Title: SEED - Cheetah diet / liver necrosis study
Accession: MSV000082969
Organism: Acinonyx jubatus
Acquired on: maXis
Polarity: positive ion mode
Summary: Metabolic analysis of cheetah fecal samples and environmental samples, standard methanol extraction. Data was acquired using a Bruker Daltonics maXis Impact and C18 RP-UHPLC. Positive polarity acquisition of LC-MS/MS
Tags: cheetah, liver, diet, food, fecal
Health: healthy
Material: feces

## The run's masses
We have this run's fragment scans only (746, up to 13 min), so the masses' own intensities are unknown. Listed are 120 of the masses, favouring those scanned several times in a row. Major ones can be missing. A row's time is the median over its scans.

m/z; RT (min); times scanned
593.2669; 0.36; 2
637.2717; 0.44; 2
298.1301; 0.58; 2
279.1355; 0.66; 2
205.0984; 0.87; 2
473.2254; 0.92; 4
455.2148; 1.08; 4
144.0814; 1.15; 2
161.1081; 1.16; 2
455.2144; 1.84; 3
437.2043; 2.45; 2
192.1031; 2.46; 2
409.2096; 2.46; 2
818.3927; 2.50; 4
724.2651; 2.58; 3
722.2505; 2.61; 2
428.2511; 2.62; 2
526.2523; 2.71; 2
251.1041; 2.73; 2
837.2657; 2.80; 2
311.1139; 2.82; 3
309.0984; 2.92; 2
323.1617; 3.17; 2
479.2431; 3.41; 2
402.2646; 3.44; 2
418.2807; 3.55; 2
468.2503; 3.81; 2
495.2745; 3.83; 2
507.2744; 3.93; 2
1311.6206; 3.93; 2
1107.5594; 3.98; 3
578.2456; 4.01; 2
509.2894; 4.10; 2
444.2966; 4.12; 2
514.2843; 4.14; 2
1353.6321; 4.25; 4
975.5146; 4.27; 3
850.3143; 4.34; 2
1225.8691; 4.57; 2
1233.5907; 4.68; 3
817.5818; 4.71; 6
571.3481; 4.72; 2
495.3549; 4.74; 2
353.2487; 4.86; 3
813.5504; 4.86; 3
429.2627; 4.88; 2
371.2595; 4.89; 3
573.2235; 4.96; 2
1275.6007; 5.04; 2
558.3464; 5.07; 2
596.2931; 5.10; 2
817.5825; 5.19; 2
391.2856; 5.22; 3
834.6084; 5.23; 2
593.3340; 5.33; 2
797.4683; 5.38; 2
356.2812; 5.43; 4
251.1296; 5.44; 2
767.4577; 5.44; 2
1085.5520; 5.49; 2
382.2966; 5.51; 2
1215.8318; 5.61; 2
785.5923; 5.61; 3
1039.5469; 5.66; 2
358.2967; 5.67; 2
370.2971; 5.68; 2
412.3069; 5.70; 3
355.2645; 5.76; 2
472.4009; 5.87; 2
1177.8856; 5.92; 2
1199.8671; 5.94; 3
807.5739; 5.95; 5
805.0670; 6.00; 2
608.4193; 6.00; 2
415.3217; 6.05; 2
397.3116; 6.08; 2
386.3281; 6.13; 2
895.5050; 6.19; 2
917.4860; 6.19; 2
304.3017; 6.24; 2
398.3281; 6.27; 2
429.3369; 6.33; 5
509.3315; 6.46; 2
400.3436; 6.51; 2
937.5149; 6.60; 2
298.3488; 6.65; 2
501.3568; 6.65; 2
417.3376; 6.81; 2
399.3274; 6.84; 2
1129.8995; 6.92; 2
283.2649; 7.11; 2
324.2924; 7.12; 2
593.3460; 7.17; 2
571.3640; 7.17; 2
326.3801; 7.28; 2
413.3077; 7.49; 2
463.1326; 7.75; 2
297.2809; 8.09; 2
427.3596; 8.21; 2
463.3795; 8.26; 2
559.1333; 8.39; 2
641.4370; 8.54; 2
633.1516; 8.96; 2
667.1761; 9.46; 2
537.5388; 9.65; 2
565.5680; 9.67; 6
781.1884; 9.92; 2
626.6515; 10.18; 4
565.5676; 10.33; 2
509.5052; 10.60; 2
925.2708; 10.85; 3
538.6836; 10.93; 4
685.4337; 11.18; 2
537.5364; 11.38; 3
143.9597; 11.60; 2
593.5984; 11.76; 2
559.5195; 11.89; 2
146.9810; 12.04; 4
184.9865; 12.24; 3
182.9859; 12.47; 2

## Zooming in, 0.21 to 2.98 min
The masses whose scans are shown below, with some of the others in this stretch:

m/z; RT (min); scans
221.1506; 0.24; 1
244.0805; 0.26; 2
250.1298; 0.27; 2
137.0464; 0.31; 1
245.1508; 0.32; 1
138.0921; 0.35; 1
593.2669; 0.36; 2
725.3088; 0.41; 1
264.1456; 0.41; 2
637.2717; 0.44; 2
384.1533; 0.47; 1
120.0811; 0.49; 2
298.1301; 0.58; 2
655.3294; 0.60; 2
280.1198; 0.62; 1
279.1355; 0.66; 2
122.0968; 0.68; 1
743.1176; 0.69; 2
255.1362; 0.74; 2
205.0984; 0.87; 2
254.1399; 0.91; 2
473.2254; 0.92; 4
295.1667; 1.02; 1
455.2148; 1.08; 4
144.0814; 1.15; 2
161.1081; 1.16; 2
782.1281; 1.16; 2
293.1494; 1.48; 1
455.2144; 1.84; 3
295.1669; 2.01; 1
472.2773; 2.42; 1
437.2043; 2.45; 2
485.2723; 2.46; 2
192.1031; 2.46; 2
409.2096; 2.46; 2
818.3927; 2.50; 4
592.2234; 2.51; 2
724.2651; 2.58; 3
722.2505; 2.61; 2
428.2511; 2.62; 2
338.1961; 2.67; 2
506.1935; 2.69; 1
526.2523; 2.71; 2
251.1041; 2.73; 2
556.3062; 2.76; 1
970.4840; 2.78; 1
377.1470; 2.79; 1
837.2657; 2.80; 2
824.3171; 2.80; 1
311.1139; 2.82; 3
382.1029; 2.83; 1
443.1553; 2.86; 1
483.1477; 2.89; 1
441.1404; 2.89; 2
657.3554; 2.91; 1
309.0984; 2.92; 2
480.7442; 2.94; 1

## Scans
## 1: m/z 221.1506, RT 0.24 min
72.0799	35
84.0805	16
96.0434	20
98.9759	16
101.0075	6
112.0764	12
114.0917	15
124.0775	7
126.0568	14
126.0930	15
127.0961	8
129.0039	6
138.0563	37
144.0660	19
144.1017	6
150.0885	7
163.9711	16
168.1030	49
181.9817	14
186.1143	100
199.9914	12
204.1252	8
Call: Likely formula C9H20N2O4 ([M+H]+, ion C9H21N2O4+). A better scan would help confirm this.
Annotated peaks:
  204.1252 C9H18NO4+ loss of NH3
  186.1143 C9H16NO3+ loss of H2O + NH3
  168.1030 C9H14NO2+ loss of 2 H2O + NH3
  144.1017 C7H14NO2+ loss of C2H7NO2
  144.0660 C6H10NO3+
  126.0930 C7H12NO+
  126.0568 C6H8NO2+
  124.0775 C7H10NO+
  114.0917 C6H12NO+
  112.0764 C6H10NO+
  96.0434 C5H6NO+
  84.0805 C5H10N+
  72.0799 C4H10N+
Candidates for C9H20N2O4 [M+H]+, with the chance of each:
  NCCCCNCC(=O)C(O)C(O)CO (in silico) 0.16
  something else 0.84

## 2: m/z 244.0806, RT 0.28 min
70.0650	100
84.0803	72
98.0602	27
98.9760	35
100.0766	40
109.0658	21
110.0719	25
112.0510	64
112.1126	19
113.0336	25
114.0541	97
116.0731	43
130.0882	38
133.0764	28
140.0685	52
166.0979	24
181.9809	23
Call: Likely formula C8H15NO6 ([M+Na]+, ion C8H15NNaO6+). This ion alone may not settle the call.
Annotated peaks:
  140.0685 C5H11NNaO2+
  130.0882 C6H12NO2+
  109.0658 C7H9O+
  100.0766 C5H10NO+
  98.0602 C5H8NO+
  84.0803 C5H10N+
  70.0650 C4H8N+

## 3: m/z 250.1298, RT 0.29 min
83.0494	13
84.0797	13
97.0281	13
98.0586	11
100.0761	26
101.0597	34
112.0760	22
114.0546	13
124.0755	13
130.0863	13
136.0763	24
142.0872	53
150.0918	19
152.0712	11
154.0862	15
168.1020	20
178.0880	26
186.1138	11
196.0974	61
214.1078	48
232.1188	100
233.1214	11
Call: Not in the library, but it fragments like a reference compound (CC(CO)NC(C=O)C(O)C(O)C(O)CO) offset by +12.0000 = +C. So [M+H]+ of C10H19NO6. The scaffold is a hypothesis.
Annotated peaks:
  232.1188 C10H18NO5+ loss of H2O
  214.1078 C10H16NO4+ loss of 2 H2O
  196.0974 C10H14NO3+ loss of 3 H2O
  186.1138 C9H16NO3+ loss of CH2O2 + H2O
  178.0880 C10H12NO2+
  168.1020 C9H14NO2+
  154.0862 C8H12NO2+
  152.0712 C8H10NO2+
  150.0918 C9H12NO+
  142.0872 C7H12NO2+
  136.0763 C8H10NO+
  130.0863 C6H12NO2+
  124.0755 C7H10NO+
  114.0546 C5H8NO2+
  112.0760 C6H10NO+
  100.0761 C5H10NO+
  97.0281 C5H5O2+
  84.0797 C5H10N+

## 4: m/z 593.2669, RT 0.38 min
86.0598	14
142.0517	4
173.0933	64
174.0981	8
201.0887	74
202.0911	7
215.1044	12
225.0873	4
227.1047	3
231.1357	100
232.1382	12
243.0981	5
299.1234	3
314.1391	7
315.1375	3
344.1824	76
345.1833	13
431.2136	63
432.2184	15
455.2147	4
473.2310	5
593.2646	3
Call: Likely formula C24H40N4O13 ([M+H]+, ion C24H41N4O13+).
Annotated peaks:
  593.2646 precursor
  344.1824 C15H26N3O6+
  314.1391 C18H20NO4+
  243.0981 C10H15N2O5+
  231.1357 C10H19N2O4+
  215.1044 C9H15N2O4+
  201.0887 C8H13N2O4+
  173.0933 C7H13N2O3+
  142.0517 C6H8NO3+
  86.0598 C4H8NO+
Candidates for C24H40N4O13 [M+H]+, with the chance of each:
  CC(C)C(NC(=O)C1CC(O)CN1C(=O)C1CC(O)CN1C(=O)C(N)COC1OC(CO)C(O)C(O)C1O)C(=O)O (in silico) 0.14
  something else 0.86

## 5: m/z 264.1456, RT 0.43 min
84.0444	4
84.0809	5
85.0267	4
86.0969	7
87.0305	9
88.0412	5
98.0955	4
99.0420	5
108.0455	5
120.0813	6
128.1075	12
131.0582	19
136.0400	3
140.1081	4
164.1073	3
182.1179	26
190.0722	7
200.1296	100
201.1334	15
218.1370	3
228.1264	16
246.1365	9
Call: Likely formula C11H21NO6 ([M+H]+, ion C11H22NO6+). Class: Carboxylic acids and derivatives.
Annotated peaks:
  246.1365 C11H20NO5+ loss of H2O
  200.1296 C10H18NO3+ loss of CH2O2 + H2O
  190.0722 C7H12NO5+ loss of C4H10O
  182.1179 C10H16NO2+
  128.1075 C7H14NO+
  120.0813 C8H10N+
  108.0455 C6H6NO+
  86.0969 C5H12N+
  84.0809 C5H10N+
Candidates for C11H21NO6 [M+H]+, with the chance of each:
  CC(C)CC(NCC(=O)C(O)C(O)CO)C(=O)O 0.19
  CC(C)CC(NCC1(O)OCC(O)C1O)C(=O)O (in silico) 0.16
  something else 0.65

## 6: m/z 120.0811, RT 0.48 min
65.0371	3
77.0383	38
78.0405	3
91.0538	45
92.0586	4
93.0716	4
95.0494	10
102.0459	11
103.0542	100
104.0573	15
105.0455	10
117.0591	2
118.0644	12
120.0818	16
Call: The ion is C8H10N+.
Annotated peaks:
  120.0818 precursor
  103.0542 C8H7+ loss of NH3
  93.0716 C7H9+ loss of HCN
  91.0538 C7H7+ loss of CH3N
  77.0383 C6H5+ loss of C2H5N

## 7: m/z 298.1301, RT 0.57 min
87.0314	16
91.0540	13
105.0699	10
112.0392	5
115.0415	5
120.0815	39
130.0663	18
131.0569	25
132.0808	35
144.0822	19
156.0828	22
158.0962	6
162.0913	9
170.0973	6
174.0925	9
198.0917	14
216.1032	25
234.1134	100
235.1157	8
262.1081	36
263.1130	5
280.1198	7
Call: Likely formula C14H19NO6 ([M+H]+, ion C14H20NO6+). Class: Carboxylic acids and derivatives.
Annotated peaks:
  280.1198 C14H18NO5+ loss of H2O
  262.1081 C14H16NO4+ loss of 2 H2O
  234.1134 C13H16NO3+ loss of CH2O2 + H2O
  216.1032 C13H14NO2+
  198.0917 C13H12NO+
  174.0925 C11H12NO+
  170.0973 C12H12N+
  162.0913 C10H12NO+
  158.0962 C11H12N+
  156.0828 C11H10N+
  144.0822 C10H10N+
  132.0808 C9H10N+
  130.0663 C9H8N+
  120.0815 C8H10N+
  112.0392 C5H6NO2+
  105.0699 C8H9+
  91.0540 C7H7+
Candidates for C14H19NO6 [M+H]+, with the chance of each:
  O=C(O)C(Cc1ccccc1)NCC1(O)OCC(O)C1O 0.28
  O=CC(NC(Cc1ccccc1)C(=O)O)C(O)C(O)CO (in silico) 0.05
  O=C(O)C(Cc1ccccc1)N=CC(O)C(O)C(O)CO (in silico) 0.03
  something else 0.64

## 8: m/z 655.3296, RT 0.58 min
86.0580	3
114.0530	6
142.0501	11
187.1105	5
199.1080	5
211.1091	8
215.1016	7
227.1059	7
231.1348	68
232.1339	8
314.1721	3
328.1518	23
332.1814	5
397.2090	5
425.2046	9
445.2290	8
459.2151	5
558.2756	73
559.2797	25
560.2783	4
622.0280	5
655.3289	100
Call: Likely formula C29H46N6O11 ([M+H]+, ion C29H47N6O11+). Class: Carboxylic acids and derivatives.
Annotated peaks:
  655.3289 precursor
  558.2756 C24H40N5O10+ loss of C5H7NO
  459.2151 C24H31N2O7+
  328.1518 C14H22N3O6+
  314.1721 C14H24N3O5+
  232.1339 C14H18NO2+
  211.1091 C10H15N2O3+
  199.1080 C9H15N2O3+
  142.0501 C6H8NO3+
Candidates for C29H46N6O11 [M+H]+, with the chance of each:
  CC(C)C(NC(=O)C1CC(O)CN1C(=O)C(NC(=O)C1CC(O)CN1C(=O)C1CC(O)CN1C(=O)C1CCCN1)C(C)O)C(=O)O (in silico) 0.16
  something else 0.84

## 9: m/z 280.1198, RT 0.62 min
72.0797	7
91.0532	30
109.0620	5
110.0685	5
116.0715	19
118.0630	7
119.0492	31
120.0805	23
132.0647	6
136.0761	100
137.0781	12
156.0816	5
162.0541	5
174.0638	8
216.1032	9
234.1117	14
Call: Comes out with scan 7, and together they fit one molecule, C14H19NO6, as [M+H]+ there and [M+H-H2O]+ here. The ion is then C14H18NO5+.
Annotated peaks:
  234.1117 C13H16NO3+ loss of CH2O2
  216.1032 C13H14NO2+ loss of CH2O2 + H2O
  156.0816 C11H10N+
  136.0761 C8H10NO+
  132.0647 C5H10NO3+
  120.0805 C8H10N+
  119.0492 C8H7O+
  116.0715 C5H10NO2+
  91.0532 C7H7+
  72.0797 C4H10N+

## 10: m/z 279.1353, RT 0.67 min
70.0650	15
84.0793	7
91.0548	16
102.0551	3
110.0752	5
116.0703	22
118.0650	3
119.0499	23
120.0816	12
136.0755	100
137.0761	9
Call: Neutral formula C14H18N2O4 ([M+H]+); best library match tyrosyl-proline, SMILES NC(Cc1ccc(O)cc1)C(=O)N1CCCC1C(=O)O. Belongs to Carboxylic acids and derivatives.
Annotated peaks:
  136.0755 C8H10NO+ tyrosine immonium
  120.0816 C8H10N+ phenylalanine immonium
  119.0499 C8H7O+
  118.0650 C8H8N+
  116.0703 C5H10NO2+ (piece *N1CCCC1C(=O)O)
  91.0548 C7H7+ benzyl/tropylium
  70.0650 C4H8N+ pyrrolinium (proline/pyrrolidine immonium)

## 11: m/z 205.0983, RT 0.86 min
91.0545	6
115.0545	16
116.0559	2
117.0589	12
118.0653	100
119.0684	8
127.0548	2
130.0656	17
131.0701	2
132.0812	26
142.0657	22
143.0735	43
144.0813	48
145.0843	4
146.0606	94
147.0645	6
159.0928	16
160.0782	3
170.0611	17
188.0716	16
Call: Tryptophan, C11H12N2O2, [M+H]+, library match (level 2). SMILES O=C(O)C(N)Cc1c[nH]c2ccccc12. Belongs to Organoheterocyclic compounds / Indoles and derivatives.
Annotated peaks:
  188.0716 C11H10NO2+ loss of NH3
  170.0611 C11H8NO+ loss of H2O + NH3
  159.0928 C10H11N2+ tryptophan immonium
  146.0606 C9H8NO+ loss of C2H5NO
  144.0813 C10H10N+ loss of CH3NO2
  142.0657 C10H8N+ loss of CH5NO2
  132.0812 C9H10N+ (piece *Cc1c[nH]c2ccccc12)
  130.0656 C9H8N+ indolylmethyl (quinolinium)
  127.0548 C10H7+ loss of CH6N2O2
  118.0653 C8H8N+ (piece *c1c[nH]c2ccccc12)
  115.0545 C9H7+ loss of C2H6N2O2
  91.0545 C7H7+

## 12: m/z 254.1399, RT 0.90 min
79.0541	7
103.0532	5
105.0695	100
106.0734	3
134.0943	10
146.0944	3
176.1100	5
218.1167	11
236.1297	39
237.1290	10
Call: Likely formula C13H19NO4 ([M+H]+, ion C13H20NO4+). Class: Benzene and substituted derivatives.
Annotated peaks:
  236.1297 C13H18NO3+ loss of H2O
  218.1167 C13H16NO2+ loss of 2 H2O
  105.0695 C8H9+
  103.0532 C8H7+
  79.0541 C6H7+

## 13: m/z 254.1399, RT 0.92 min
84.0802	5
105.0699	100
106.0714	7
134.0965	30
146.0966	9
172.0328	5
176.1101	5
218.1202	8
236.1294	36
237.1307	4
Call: Likely formula C13H19NO4 ([M+H]+, ion C13H20NO4+). Class: Benzene and substituted derivatives.
Annotated peaks:
  236.1294 C13H18NO3+ loss of H2O
  218.1202 C13H16NO2+ loss of 2 H2O
  146.0966 C10H12N+
  134.0965 C9H12N+
  105.0699 C8H9+
  84.0802 C5H10N+

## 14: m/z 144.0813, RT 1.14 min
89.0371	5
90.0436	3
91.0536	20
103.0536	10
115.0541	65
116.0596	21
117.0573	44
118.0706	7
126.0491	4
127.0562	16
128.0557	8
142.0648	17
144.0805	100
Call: The ion is C10H10N+. Class: Indoles and derivatives.
Annotated peaks:
  144.0805 precursor
  127.0562 C10H7+ loss of NH3
  115.0541 C9H7+ loss of CH3N
  103.0536 C8H7+ loss of C2H3N
  91.0536 C7H7+ loss of C3H3N

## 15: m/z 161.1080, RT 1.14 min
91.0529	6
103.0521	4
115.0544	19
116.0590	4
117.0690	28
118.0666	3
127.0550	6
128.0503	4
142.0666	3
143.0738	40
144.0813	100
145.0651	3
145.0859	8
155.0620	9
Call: [M+H]+ of C10H12N2, probably Tryptamine, NCCc1c[nH]c2ccccc12. Class: Indoles and derivatives.
Annotated peaks:
  144.0813 C10H10N+ loss of NH3
  117.0690 C9H9+ loss of CH4N2
  115.0544 C9H7+ loss of CH6N2
Candidates for C10H12N2 [M+H]+, with the chance of each:
  Tryptamine, NCCc1c[nH]c2ccccc12 0.83
  something else 0.17

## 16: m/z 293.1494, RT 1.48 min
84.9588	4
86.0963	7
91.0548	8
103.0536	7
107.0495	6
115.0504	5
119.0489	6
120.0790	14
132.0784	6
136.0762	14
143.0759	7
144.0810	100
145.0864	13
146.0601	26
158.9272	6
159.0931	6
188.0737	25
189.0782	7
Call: Ion formula probably C15H21N2O4+.
Annotated peaks:
  159.0931 C10H11N2+
  146.0601 C9H8NO+
  144.0810 C10H10N+
  136.0762 C8H10NO+
  119.0489 C8H7O+
  115.0504 C4H7N2O2+
  107.0495 C7H7O+
  103.0536 C8H7+
  91.0548 C7H7+
  86.0963 C5H12N+
Candidates for C15H20N2O4 [M+H]+, with the chance of each:
  NCCc1cn(C2OC(CO)C(O)C2O)c2ccccc12 (in silico) 0.15
  something else 0.85

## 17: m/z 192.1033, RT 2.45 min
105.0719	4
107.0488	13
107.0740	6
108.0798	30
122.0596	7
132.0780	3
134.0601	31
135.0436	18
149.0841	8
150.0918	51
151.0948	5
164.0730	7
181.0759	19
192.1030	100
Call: The ion is C11H14NO2+. Class: Pyridines and derivatives.
Annotated peaks:
  192.1030 precursor
  150.0918 C9H12NO+ loss of C2H2O
  135.0436 C8H7O2+ loss of C3H7N
  134.0601 C8H8NO+ loss of C3H6O
  122.0596 C7H8NO+ loss of C4H6O
  107.0488 C7H7O+ loss of C4H7NO

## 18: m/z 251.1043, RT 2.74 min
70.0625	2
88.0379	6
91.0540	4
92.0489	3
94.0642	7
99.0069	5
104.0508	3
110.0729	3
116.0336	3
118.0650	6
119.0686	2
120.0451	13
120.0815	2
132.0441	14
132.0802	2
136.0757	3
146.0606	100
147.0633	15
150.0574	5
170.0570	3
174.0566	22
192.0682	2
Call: [M+H]+ of C12H14N2O4; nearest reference CC(=O)NC(CC(=O)c1ccccc1N)C(=O)O, or a close isomer.
Annotated peaks:
  192.0682 C10H10NO3+ loss of C2H5NO
  174.0566 C10H8NO2+ loss of C2H7NO2
  146.0606 C9H8NO+
  136.0757 C8H10NO+
  132.0441 C8H6NO+
  120.0451 C7H6NO+
  116.0336 C4H6NO3+
  104.0508 C7H6N+
  99.0069 C4H3O3+
  94.0642 C6H8N+
  91.0540 C7H7+

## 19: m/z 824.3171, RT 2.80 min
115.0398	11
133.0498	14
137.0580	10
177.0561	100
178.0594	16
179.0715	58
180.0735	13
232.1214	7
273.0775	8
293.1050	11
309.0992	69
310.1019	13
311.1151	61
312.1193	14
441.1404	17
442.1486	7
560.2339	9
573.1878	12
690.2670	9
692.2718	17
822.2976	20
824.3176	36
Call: Neutral losses: C5H8O4 to 692.2718. Low-mass fragments fit 115.0398 C5H7O3+.

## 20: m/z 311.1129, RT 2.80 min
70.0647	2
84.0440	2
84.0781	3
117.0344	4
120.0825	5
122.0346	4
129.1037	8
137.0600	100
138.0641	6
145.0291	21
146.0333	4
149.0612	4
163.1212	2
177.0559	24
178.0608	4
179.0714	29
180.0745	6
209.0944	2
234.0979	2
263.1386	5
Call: The ion is C15H19O7+.
Annotated peaks:
  179.0714 C10H11O3+
  177.0559 C10H9O3+
  149.0612 C9H9O2+
  145.0291 C9H5O2+
  137.0600 C8H9O2+
  117.0344 C8H5O+

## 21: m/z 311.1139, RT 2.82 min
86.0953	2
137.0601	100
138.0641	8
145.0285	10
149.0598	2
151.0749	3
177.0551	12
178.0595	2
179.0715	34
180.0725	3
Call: The ion is C15H19O7+.
Annotated peaks:
  179.0715 C10H11O3+
  177.0551 C10H9O3+
  145.0285 C9H5O2+
  137.0601 C8H9O2+

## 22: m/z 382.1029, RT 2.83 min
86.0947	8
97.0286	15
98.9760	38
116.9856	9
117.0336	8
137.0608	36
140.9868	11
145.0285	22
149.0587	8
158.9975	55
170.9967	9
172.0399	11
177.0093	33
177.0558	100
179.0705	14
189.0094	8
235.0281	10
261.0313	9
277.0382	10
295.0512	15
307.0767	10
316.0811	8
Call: The ion is C17H17N3NaO6+. This ion alone may not settle the call.
Annotated peaks:
  179.0705 C10H11O3+
  177.0558 C10H9O3+
  172.0399 C10H6NO2+
  149.0587 C7H10NaO2+
  145.0285 C9H5O2+
  137.0608 C8H9O2+
  117.0336 C8H5O+
  97.0286 C5H5O2+

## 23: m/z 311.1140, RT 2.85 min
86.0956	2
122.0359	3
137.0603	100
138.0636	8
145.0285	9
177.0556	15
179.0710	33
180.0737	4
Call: The ion is C15H19O7+.
Annotated peaks:
  179.0710 C10H11O3+
  177.0556 C10H9O3+
  145.0285 C9H5O2+
  137.0603 C8H9O2+

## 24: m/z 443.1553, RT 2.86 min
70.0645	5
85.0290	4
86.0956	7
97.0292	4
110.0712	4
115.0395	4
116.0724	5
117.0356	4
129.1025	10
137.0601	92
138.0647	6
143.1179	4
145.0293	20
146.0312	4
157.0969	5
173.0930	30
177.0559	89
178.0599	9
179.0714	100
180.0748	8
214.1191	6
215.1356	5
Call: Ion formula probably C20H27O11+.
Annotated peaks:
  179.0714 C10H11O3+
  177.0559 C10H9O3+
  145.0293 C9H5O2+
  137.0601 C8H9O2+
  115.0395 C5H7O3+

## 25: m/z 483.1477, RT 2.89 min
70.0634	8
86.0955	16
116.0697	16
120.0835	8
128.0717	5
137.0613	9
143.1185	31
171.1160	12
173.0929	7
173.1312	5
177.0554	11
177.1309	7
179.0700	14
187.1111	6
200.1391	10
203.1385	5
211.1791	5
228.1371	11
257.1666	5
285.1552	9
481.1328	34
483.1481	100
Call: Low-mass fragments fit 116.0697 C5H10NO2+, 86.0955 C5H12N+. Commonly read as 86.0955 (leucine or isoleucine immonium), though other structures fit.

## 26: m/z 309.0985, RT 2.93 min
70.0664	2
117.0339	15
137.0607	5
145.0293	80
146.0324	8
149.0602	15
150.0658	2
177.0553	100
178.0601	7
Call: Likely formula C15H16O7 ([M+H]+, ion C15H17O7+). Class: Cinnamic acids and derivatives.
Annotated peaks:
  177.0553 C10H9O3+
  149.0602 C9H9O2+
  145.0293 C9H5O2+
  137.0607 C8H9O2+
  117.0339 C8H5O+

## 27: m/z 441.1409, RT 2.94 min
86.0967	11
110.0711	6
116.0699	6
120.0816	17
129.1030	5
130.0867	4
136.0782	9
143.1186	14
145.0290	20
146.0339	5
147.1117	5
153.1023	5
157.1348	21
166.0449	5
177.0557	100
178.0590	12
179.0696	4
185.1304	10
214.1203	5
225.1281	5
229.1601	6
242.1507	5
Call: Low-mass fragments fit 120.0816 C8H10N+, 116.0699 C5H10NO2+, 86.0967 C5H12N+. Commonly read as 120.0816 (phenylalanine immonium), though other structures fit.

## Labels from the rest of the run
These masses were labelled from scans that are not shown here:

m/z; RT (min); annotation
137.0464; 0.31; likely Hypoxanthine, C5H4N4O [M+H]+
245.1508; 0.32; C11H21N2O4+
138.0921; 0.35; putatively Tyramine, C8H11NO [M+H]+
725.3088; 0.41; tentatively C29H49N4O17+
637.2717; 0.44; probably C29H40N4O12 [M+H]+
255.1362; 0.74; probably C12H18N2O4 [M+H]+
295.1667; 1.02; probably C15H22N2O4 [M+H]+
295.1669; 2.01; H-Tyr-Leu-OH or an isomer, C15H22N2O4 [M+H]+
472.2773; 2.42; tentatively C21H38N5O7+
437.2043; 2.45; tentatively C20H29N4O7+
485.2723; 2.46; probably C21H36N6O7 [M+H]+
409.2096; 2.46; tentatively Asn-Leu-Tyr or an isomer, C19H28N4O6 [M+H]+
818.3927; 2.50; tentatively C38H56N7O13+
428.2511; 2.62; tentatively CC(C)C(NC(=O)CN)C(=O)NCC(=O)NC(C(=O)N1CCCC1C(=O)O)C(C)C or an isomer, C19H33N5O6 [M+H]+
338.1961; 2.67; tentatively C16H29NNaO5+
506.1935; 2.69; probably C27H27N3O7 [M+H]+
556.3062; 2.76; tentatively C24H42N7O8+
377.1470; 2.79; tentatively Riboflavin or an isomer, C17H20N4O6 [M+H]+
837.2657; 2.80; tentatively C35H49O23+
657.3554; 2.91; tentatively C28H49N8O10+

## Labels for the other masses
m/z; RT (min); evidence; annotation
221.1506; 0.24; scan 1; probably C9H20N2O4 [M+H]+
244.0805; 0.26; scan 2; probably C8H15NO6 [M+Na]+
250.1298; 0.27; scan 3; probably C10H19NO6 [M+H]+
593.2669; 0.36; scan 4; probably C24H40N4O13 [M+H]+
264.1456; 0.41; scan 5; probably C11H21NO6 [M+H]+
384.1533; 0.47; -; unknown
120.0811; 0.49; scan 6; C8H10N+
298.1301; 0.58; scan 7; probably C14H19NO6 [M+H]+
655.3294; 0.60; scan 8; probably C29H46N6O11 [M+H]+
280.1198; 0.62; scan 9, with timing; probably [M+H-H2O]+ of the molecule that gives 298.1301 (C14H19NO6)
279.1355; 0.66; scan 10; putatively tyrosyl-proline, C14H18N2O4 [M+H]+
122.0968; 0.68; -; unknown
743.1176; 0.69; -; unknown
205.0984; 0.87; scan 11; putatively Tryptophan, C11H12N2O2 [M+H]+
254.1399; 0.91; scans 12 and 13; probably C13H19NO4 [M+H]+
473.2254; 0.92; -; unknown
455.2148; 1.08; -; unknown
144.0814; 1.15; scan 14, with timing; probably [M+H-NH3]+ of the molecule that gives 161.1081 (likely Tryptamine)
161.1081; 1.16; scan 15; likely Tryptamine, C10H12N2 [M+H]+
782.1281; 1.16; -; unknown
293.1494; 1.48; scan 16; tentatively C15H21N2O4+
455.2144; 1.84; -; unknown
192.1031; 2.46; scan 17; C11H14NO2+
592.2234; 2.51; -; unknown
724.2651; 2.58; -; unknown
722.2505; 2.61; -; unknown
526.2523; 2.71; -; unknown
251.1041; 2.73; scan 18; tentatively CC(=O)NC(CC(=O)c1ccccc1N)C(=O)O or an isomer, C12H14N2O4 [M+H]+
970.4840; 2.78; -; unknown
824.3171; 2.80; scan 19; unknown
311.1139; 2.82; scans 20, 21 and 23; C15H19O7+
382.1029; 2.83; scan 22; probably C17H17N3NaO6+
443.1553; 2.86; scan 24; tentatively C20H27O11+
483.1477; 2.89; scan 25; unknown
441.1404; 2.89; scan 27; unknown
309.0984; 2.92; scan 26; probably C15H16O7 [M+H]+
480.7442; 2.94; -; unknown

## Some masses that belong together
- At 0.58 min, 2 masses probably come from one molecule, C14H19NO6: 298.1301 [M+H]+ and 280.1198 [M+H-H2O]+.
- At 1.16 min, 2 masses probably come from one molecule, likely Tryptamine (C10H12N2): 161.1081 [M+H]+ and 144.0814 [M+H-NH3]+.